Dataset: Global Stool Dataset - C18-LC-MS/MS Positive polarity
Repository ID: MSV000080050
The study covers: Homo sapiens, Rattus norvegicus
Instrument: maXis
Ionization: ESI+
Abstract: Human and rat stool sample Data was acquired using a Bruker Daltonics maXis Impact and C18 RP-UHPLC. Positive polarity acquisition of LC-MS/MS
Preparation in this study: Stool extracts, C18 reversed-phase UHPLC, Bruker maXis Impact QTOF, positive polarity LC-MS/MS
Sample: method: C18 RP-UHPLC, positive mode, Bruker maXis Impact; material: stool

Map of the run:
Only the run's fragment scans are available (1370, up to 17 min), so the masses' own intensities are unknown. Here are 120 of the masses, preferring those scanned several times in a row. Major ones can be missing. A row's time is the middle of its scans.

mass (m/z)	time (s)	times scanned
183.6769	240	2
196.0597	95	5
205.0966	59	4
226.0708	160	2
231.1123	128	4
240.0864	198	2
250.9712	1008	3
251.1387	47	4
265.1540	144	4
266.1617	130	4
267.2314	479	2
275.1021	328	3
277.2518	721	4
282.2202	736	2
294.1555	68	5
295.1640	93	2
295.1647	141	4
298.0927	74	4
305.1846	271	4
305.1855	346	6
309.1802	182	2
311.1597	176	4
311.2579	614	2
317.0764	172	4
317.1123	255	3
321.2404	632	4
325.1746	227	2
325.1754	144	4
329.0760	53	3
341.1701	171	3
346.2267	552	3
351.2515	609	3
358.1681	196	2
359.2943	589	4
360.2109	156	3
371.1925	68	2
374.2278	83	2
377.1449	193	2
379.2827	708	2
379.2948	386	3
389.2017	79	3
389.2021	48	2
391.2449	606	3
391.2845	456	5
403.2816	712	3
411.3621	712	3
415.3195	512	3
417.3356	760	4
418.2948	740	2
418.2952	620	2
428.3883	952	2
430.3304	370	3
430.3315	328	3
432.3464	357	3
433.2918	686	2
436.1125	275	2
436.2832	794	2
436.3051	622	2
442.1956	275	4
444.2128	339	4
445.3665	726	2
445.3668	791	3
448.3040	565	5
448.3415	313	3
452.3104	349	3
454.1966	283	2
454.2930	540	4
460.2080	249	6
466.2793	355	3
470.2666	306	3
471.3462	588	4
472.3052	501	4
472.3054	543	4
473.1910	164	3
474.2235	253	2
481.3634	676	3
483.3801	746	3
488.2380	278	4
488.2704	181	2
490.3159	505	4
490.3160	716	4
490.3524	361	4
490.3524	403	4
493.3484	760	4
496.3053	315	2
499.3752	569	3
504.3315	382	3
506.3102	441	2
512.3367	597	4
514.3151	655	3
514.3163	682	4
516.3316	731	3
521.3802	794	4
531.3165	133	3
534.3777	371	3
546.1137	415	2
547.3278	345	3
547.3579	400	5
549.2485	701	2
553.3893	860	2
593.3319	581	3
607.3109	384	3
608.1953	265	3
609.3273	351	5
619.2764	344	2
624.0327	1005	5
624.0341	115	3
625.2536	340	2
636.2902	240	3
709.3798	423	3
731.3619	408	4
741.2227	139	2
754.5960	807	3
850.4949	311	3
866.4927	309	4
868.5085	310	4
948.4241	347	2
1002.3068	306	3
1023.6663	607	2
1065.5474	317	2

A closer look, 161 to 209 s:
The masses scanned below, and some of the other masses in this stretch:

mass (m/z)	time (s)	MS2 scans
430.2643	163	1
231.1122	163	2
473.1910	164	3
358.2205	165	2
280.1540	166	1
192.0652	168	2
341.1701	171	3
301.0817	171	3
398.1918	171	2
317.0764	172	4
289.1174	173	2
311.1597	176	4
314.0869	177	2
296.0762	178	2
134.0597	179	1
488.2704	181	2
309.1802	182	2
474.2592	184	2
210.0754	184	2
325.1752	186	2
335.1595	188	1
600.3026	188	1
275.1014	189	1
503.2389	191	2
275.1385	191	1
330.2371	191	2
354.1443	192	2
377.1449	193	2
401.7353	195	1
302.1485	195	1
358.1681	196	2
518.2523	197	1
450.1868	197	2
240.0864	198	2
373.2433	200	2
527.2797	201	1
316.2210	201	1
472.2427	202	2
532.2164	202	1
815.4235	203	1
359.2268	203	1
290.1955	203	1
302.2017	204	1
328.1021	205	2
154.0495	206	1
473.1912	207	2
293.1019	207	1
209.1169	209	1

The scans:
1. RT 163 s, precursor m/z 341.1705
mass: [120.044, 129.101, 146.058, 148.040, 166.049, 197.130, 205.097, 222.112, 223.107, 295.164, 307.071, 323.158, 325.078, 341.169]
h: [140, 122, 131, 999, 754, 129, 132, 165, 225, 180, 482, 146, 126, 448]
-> Ion formula probably C16H25N2O6+.

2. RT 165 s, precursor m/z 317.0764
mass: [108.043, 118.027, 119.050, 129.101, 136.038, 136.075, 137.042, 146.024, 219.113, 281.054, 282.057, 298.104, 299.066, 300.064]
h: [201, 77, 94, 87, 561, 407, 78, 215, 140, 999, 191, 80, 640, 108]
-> Likely formula C15H12N2O6 ([M+H]+, ion C15H13N2O6+). Likely class: Benzene and substituted derivatives.
Fragment ions: 108.043 = C6H6NO+; 118.027 = C7H4NO+ (C8H9NO5 lost); 136.038 = C7H6NO2+ (C8H7NO4 lost); 281.054 = C15H9N2O4+ (2 H2O lost); 299.066 = C15H11N2O5+ (H2O lost)

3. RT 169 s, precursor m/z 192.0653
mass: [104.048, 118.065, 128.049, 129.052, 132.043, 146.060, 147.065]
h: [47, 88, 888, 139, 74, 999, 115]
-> Likely (2-oxo-2,3-dihydro-1H-indol-3-yl)acetic acid, O=C(O)CC1C(O)=Nc2ccccc21 (C10H9NO3, [M+H]+). Likely class: Indoles and derivatives.
Ranked candidates for C10H9NO3 [M+H]+: 0.86 (2-oxo-2,3-dihydro-1H-indol-3-yl)acetic acid, O=C(O)CC1C(O)=Nc2ccccc21; 0.14 other
Fragment ions: 104.048 = C7H6N+ (C3H4O3 lost); 118.065 = C8H8N+ (C2H2O3 lost); 128.049 = C9H6N+ (CH2O2 + H2O lost); 132.043 = C8H6NO+ (*C1C(O)=Nc2ccccc21); 146.060 = C9H8NO+ (CH2O2 lost)

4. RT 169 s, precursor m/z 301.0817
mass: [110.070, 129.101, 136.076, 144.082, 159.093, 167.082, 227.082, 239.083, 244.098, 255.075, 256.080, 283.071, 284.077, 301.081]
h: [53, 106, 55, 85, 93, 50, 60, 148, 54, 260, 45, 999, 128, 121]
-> Likely formula C15H12N2O5 ([M+H]+, ion C15H13N2O5+).
Ranked candidates for C15H12N2O5 [M+H]+: 0.38 CN(C)c1ccc2nc3c(C(=O)O)cc(=O)c(O)c-3oc2c1; 0.62 other
Fragment ions: 227.082 = C13H11N2O2+ (C2H2O3 lost); 255.075 = C14H11N2O3+ (CH2O2 lost); 283.071 = C15H11N2O4+ (H2O lost); 301.081 = precursor

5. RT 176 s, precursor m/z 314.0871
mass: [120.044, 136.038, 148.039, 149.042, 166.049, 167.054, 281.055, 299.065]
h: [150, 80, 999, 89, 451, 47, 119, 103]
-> Likely formula C13H15NO8 ([M+H]+, ion C13H16NO8+).
Fragment ions: 120.044 = C7H6NO+ (C6H10O7 lost); 136.038 = C7H6NO2+ (C6H10O6 lost); 148.039 = C8H6NO2+ (C5H10O6 lost); 166.049 = C8H8NO3+ (C5H8O5 lost)

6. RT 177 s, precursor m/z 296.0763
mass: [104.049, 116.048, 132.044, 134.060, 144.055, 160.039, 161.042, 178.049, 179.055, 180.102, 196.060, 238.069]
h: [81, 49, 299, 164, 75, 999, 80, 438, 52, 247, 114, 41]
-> Ion formula probably C13H14NO7+.
Fragment ions: 104.049 = C7H6N+ (C6H8O7 lost); 132.044 = C8H6NO+ (C5H8O6 lost); 134.060 = C8H8NO+ (C5H6O6 lost); 160.039 = C9H6NO2+ (C4H8O5 lost); 178.049 = C9H8NO3+ (C4H6O4 lost); 180.102 = C10H14NO2+ (C3O5 lost); 196.060 = C9H10NO4+ (C4H4O3 lost)

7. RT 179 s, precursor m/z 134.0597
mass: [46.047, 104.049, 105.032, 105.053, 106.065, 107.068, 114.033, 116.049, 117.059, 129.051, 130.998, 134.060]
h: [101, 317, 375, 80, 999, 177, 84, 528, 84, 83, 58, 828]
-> Likely formula C8H7NO ([M+H]+, ion C8H8NO+).
Ranked candidates for C8H7NO [M+H]+: 0.22 2-Oxindole, O=C1Cc2ccccc2N1; 0.06 5-hydroxyindole, Oc1ccc2[nH]ccc2c1; 0.04 2H-1,2-benzoxazine, C1=Cc2ccccc2ON1; 0.03 4-Hydroxyindole, Oc1cccc2[nH]ccc12; 0.65 other
Fragment ions: 104.049 = C7H6N+ (CH2O lost); 106.065 = C7H8N+ (CO lost); 116.049 = C8H6N+ (H2O lost); 134.060 = precursor

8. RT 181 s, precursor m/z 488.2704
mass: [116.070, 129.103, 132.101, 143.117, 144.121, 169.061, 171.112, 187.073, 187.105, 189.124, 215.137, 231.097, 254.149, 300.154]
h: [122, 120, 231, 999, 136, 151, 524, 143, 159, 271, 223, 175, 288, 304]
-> Likely formula C21H37N5O8 ([M+H]+, ion C21H38N5O8+).
Fragment ions: 116.070 = C5H10NO2+; 132.101 = C6H14NO2+; 143.117 = C7H15N2O+; 169.061 = C7H9N2O3+; 171.112 = C8H15N2O2+; 187.073 = C10H9N3O+•; 231.097 = C9H15N2O5+; 254.149 = C12H20N3O3+; 300.154 = C13H22N3O5+ (C8H16N2O3 lost)

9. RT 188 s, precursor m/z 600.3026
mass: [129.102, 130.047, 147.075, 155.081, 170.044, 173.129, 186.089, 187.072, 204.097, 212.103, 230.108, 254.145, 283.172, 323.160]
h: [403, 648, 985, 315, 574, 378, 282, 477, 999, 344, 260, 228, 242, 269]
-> Fragments with one fitting formula: 147.075 C5H11N2O3+, 129.102 C6H13N2O+.

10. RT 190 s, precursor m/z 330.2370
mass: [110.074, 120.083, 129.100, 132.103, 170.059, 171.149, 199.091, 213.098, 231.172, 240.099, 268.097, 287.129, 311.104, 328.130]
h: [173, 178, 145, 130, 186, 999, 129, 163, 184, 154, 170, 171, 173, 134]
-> The ion is C16H32N3O4+. A better scan would help confirm this. Some main peaks are unassigned, so the spectrum may be mixed.

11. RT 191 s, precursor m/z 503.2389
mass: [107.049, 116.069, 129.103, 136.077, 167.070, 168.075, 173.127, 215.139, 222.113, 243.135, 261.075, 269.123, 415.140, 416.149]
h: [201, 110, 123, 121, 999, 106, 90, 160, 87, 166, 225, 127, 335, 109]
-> Fragments with one fitting formula: 129.103 C6H13N2O+.

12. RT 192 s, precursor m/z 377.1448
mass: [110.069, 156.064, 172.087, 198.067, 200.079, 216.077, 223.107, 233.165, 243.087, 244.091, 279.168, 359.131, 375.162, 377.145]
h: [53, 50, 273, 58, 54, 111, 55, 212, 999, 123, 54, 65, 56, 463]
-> Likely Riboflavin, Cc1cc2nc3c(=O)[nH]c(=O)nc-3n(CC(O)C(O)C(O)CO)c2cc1C (C17H20N4O6, [M+H]+). Likely class: Pteridines and derivatives.
Ranked candidates for C17H20N4O6 [M+H]+: 0.88 Riboflavin, Cc1cc2nc3c(=O)[nH]c(=O)nc-3n(CC(O)C(O)C(O)CO)c2cc1C; 0.12 other
Fragment ions: 156.064 = C7H10NO3+; 172.087 = C10H10N3+; 216.077 = C11H10N3O2+ (C6H11NO4 lost); 223.107 = C11H15N2O3+ (C6H6N2O3 lost); 243.087 = C12H11N4O2+ (*n1c2nc(=O)[nH]c(=O)c-2nc2cc(C)c(C)cc21); 377.145 = precursor

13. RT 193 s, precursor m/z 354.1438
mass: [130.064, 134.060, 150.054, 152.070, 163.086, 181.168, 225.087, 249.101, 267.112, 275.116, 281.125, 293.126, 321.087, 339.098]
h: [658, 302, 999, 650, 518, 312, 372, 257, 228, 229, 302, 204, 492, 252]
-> Likely formula C19H19N3O4 ([M+H]+, ion C19H20N3O4+).
Ranked candidates for C19H19N3O4 [M+H]+: 0.46 Cc1ncc(CO)c(C2NC(C(=O)O)Cc3c2[nH]c2ccccc32)c1O; 0.09 Cc1ncc(CO)c(C=NC(Cc2c[nH]c3ccccc23)C(=O)O)c1O; 0.03 O=C(O)C1=CC(=CC=NC(Cc2c[nH]c3ccccc23)C(=O)O)CCN1; 0.42 other
Fragment ions: 130.064 = C9H8N+; 134.060 = C8H8NO+; 150.054 = C8H8NO2+; 152.070 = C8H10NO2+; 163.086 = C9H11N2O+ (C10H9NO3 lost); 225.087 = C10H13N2O4+ (C9H7N lost); 249.101 = C16H13N2O+ (C3H7NO3 lost); 267.112 = C16H15N2O2+ (C3H5NO2 lost); 275.116 = C18H15N2O+ (CH5NO3 lost); 293.126 = C18H17N2O2+ (CH3NO2 lost)

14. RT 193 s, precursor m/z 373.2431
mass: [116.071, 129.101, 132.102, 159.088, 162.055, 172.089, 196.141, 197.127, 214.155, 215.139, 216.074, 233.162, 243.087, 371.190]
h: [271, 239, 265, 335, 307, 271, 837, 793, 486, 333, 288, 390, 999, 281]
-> The ion is C17H33N4O5+. A better scan would help confirm this.

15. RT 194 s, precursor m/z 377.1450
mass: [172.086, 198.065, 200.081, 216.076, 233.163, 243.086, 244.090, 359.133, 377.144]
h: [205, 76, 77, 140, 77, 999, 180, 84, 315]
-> [M+H]+ of C17H20N4O6: Riboflavin, Cc1cc2nc3c(=O)[nH]c(=O)nc-3n(CC(O)C(O)C(O)CO)c2cc1C.
Ranked candidates for C17H20N4O6 [M+H]+: 0.92 Riboflavin, Cc1cc2nc3c(=O)[nH]c(=O)nc-3n(CC(O)C(O)C(O)CO)c2cc1C; 0.08 other
Fragment ions: 172.086 = C10H10N3+; 198.065 = C11H8N3O+ (C6H13NO5 lost); 200.081 = C11H10N3O+ (C6H11NO5 lost); 216.076 = C11H10N3O2+ (C6H11NO4 lost); 233.163 = C14H21N2O+ (C3N2O5 lost); 359.133 = C17H19N4O5+ (H2O lost); 377.144 = precursor

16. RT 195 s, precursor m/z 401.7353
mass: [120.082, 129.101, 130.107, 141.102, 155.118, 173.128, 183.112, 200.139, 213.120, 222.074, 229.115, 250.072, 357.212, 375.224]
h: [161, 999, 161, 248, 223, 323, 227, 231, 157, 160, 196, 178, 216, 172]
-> Fragments with one fitting formula: 141.102 C7H13N2O+.

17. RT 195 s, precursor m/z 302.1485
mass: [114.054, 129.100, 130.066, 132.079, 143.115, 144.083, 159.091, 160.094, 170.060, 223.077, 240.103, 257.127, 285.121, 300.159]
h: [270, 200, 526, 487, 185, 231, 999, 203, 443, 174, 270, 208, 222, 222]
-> Likely formula C16H19N3O3 ([M+H]+, ion C16H20N3O3+).

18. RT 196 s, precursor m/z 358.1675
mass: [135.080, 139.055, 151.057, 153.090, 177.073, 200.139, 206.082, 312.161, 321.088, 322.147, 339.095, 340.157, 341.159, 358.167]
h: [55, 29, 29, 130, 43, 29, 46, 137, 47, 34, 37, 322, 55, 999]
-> Ion formula probably C17H28NO5S+.
Fragment ions: 135.080 = C9H11O+; 151.057 = C9H11S+; 153.090 = C9H13O2+; 177.073 = C11H13S+ (C6H15NO5 lost); 312.161 = C16H26NO3S+ (CH2O2 lost); 322.147 = C17H24NO3S+ (2 H2O lost); 340.157 = C17H26NO4S+ (H2O lost); 358.167 = precursor

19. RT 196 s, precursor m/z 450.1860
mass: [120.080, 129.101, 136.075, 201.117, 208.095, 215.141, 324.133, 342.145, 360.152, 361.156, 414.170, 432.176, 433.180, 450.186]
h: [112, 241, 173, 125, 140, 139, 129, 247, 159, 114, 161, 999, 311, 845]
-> Precursor loses H2O to 432.176. Fragments with one fitting formula: 120.080 C8H10N+.

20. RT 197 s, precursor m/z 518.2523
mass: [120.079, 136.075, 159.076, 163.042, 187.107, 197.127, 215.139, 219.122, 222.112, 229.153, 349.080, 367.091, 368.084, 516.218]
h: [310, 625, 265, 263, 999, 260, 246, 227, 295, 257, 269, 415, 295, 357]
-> Fragments with one fitting formula: 159.076 C6H11N2O3+, 136.075 C8H10NO+.

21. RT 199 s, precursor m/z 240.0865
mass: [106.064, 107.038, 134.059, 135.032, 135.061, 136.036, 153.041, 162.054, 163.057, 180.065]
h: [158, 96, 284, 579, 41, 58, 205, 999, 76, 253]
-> Likely formula C11H13NO5 ([M+H]+, ion C11H14NO5+). Likely class: Carboxylic acids and derivatives.
Fragment ions: 106.064 = C7H8N+ (C4H6O5 lost); 134.059 = C8H8NO+ (C3H6O4 lost); 135.032 = C7H5NO2+•; 153.041 = C7H7NO3+•; 162.054 = C9H8NO2+ (C2H6O3 lost); 180.065 = C9H10NO3+ (C2H4O2 lost)

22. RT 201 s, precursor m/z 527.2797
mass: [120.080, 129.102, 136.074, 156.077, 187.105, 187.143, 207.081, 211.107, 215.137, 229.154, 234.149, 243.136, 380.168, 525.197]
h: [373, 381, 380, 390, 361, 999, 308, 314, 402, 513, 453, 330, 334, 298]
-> Fragments with one fitting formula: 129.102 C6H13N2O+, 120.080 C8H10N+.

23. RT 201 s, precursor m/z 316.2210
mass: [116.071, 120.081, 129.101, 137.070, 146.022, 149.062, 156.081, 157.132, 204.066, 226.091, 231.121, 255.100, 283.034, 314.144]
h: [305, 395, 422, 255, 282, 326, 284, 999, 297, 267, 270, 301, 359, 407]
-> Ion formula probably C15H30N3O4+. A better scan would help confirm this. Some main peaks are unassigned, so the spectrum may be mixed.

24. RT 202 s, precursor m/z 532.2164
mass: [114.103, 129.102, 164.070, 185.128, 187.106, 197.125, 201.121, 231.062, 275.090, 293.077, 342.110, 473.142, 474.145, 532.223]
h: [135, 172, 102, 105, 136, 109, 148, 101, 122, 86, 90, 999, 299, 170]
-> Precursor loses C3H9N to 473.142.

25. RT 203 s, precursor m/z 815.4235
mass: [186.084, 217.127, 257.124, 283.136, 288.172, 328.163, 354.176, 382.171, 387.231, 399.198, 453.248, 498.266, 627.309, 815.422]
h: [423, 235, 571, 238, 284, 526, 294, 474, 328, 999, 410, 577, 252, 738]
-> Unknown.

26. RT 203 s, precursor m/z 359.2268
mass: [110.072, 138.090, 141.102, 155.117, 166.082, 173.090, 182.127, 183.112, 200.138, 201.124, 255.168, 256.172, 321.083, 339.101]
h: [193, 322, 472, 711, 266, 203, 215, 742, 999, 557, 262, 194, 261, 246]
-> [M+H]+ of C16H30N4O5; a weak lead is Asn-Ile-Leu, CCC(C)C(NC(=O)C(N)CC(N)=O)C(=O)NC(CC(C)C)C(=O)O or something close to it. A better scan would help confirm this.
Fragment ions: 110.072 = C5H8N3+; 138.090 = C8H12NO+; 141.102 = C7H13N2O+; 155.117 = C8H15N2O+; 166.082 = C4H12N3O4+ (C12H19NO lost); 183.112 = C9H15N2O2+ (C7H16N2O3 lost); 200.138 = C9H18N3O2+ (C7H13NO3 lost)

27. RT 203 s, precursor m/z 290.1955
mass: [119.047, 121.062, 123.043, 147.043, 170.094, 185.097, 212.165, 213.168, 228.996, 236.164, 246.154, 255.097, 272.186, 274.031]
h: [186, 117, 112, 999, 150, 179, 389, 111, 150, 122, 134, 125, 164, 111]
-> Ion formula probably C14H28NO5+.

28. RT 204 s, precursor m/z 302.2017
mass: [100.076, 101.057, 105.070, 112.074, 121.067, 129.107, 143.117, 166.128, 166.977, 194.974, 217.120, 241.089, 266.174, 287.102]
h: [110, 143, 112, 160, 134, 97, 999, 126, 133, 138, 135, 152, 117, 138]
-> Fragments with one fitting formula: 100.076 C5H10NO+.

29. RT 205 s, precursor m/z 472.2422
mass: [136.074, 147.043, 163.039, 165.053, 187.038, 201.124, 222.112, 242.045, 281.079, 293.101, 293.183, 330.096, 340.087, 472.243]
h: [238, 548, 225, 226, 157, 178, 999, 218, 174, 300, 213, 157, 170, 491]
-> Ion formula probably C25H34N3O6+.
Ranked candidates for C25H33N3O6 [M+H]+: 0.14 O=C(C=Cc1ccc(O)c(O)c1)NCCCNCCCCNC(=O)CCc1ccc(O)c(O)c1; 0.05 O=C(C=Cc1ccc(O)c(O)c1)NCCCCNCCCNC(=O)CCc1ccc(O)c(O)c1; 0.81 other
Fragment ions: 136.074 = C8H10NO+; 147.043 = C9H7O2+; 165.053 = C7H7N3O2+•; 187.038 = C11H7O3+; 222.112 = C12H16NO3+; 242.045 = C13H8NO4+; 281.079 = C17H13O4+ (C8H21N3O2 lost); 293.101 = C15H17O6+ (C10H17N3 lost); 330.096 = C17H16NO6+ (C8H18N2 lost); 472.243 = precursor

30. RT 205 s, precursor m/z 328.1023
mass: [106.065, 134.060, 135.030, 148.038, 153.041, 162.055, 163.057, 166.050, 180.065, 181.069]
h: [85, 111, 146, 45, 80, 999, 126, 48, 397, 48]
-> Likely formula C14H17NO8 ([M+H]+, ion C14H18NO8+).
Fragment ions: 106.065 = C7H8N+; 134.060 = C8H8NO+ (C6H10O7 lost); 135.030 = C7H5NO2+•; 148.038 = C8H6NO2+ (C6H12O6 lost); 162.055 = C9H8NO2+ (C5H10O6 lost); 166.050 = C8H8NO3+ (C6H10O5 lost); 180.065 = C9H10NO3+ (C5H8O5 lost)

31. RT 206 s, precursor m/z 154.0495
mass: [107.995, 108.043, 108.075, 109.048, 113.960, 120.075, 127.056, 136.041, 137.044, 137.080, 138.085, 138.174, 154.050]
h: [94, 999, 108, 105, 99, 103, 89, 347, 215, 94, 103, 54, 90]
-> Ion formula probably C7H8NO3+. The call may need more than this one scan.
Ranked candidates for C7H7NO3 [M+H]+: 0.18 5-Aminosalicylic acid, Nc1ccc(O)c(C(=O)O)c1; 0.06 O=C1C=CC(CO)=CC1=NO; 0.05 2-Amino-5-hydroxybenzoic acid, Nc1ccc(O)cc1C(=O)O; 0.03 3-Hydroxyanthranilic acid, Nc1c(O)cccc1C(=O)O; 0.68 other
Fragment ions: 108.043 = C6H6NO+ (CH2O2 lost); 154.050 = precursor

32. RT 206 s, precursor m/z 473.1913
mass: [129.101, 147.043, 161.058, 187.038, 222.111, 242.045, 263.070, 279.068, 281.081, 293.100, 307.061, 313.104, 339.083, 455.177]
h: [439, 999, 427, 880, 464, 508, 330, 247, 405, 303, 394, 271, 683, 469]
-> No annotation.

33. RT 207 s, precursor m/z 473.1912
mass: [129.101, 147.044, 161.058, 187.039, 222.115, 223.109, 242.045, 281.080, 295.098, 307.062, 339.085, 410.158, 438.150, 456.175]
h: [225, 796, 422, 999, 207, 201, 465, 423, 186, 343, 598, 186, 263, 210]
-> Unassigned.

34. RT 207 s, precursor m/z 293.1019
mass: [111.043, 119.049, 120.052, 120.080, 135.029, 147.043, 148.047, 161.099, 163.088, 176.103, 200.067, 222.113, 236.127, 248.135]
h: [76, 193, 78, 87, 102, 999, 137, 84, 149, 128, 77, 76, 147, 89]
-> Ion formula probably C15H17O6+.
Fragment ions: 111.043 = C6H7O2+ (C9H10O4 lost); 119.049 = C8H7O+ (C7H10O5 lost); 135.029 = C4H7O5+ (C11H10O lost); 147.043 = C9H7O2+ (C6H10O4 lost)

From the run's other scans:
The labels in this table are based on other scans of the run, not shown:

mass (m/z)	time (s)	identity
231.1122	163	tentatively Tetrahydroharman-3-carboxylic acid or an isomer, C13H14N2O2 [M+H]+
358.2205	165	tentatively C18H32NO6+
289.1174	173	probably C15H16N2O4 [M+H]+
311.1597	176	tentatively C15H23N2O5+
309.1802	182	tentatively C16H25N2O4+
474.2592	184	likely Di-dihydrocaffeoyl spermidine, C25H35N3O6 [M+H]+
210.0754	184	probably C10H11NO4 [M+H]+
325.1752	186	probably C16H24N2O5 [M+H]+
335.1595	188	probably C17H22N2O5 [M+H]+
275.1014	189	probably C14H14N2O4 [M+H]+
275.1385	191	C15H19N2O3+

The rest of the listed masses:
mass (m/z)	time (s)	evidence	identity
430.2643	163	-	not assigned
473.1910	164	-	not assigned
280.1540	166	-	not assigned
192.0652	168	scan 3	likely (2-oxo-2,3-dihydro-1H-indol-3-yl)acetic acid, C10H9NO3 [M+H]+
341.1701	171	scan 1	tentatively C16H25N2O6+
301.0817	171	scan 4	probably C15H12N2O5 [M+H]+
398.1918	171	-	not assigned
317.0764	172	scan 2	probably C15H12N2O6 [M+H]+
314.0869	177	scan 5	probably C13H15NO8 [M+H]+
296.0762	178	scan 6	tentatively C13H14NO7+
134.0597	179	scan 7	probably C8H7NO [M+H]+
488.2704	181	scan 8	probably C21H37N5O8 [M+H]+
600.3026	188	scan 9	not assigned
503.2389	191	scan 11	not assigned
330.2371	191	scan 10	probably C16H32N3O4+ (the spectrum may be mixed)
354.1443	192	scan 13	probably C19H19N3O4 [M+H]+
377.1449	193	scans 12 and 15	likely Riboflavin, C17H20N4O6 [M+H]+
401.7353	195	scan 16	not assigned
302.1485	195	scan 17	probably C16H19N3O3 [M+H]+
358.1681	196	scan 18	tentatively C17H28NO5S+
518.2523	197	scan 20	not assigned
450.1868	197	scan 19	not assigned
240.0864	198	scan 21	probably C11H13NO5 [M+H]+
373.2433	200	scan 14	probably C17H33N4O5+
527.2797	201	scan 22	not assigned
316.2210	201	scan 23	tentatively C15H30N3O4+ (the spectrum may be mixed)
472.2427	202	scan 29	tentatively C25H34N3O6+
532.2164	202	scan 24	not assigned
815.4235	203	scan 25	not assigned
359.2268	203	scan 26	tentatively Asn-Ile-Leu or an isomer, C16H30N4O5 [M+H]+
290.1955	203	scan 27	tentatively C14H28NO5+
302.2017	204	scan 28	not assigned
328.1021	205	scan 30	probably C14H17NO8 [M+H]+
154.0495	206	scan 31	tentatively C7H8NO3+
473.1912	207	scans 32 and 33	not assigned
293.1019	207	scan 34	tentatively C15H17O6+
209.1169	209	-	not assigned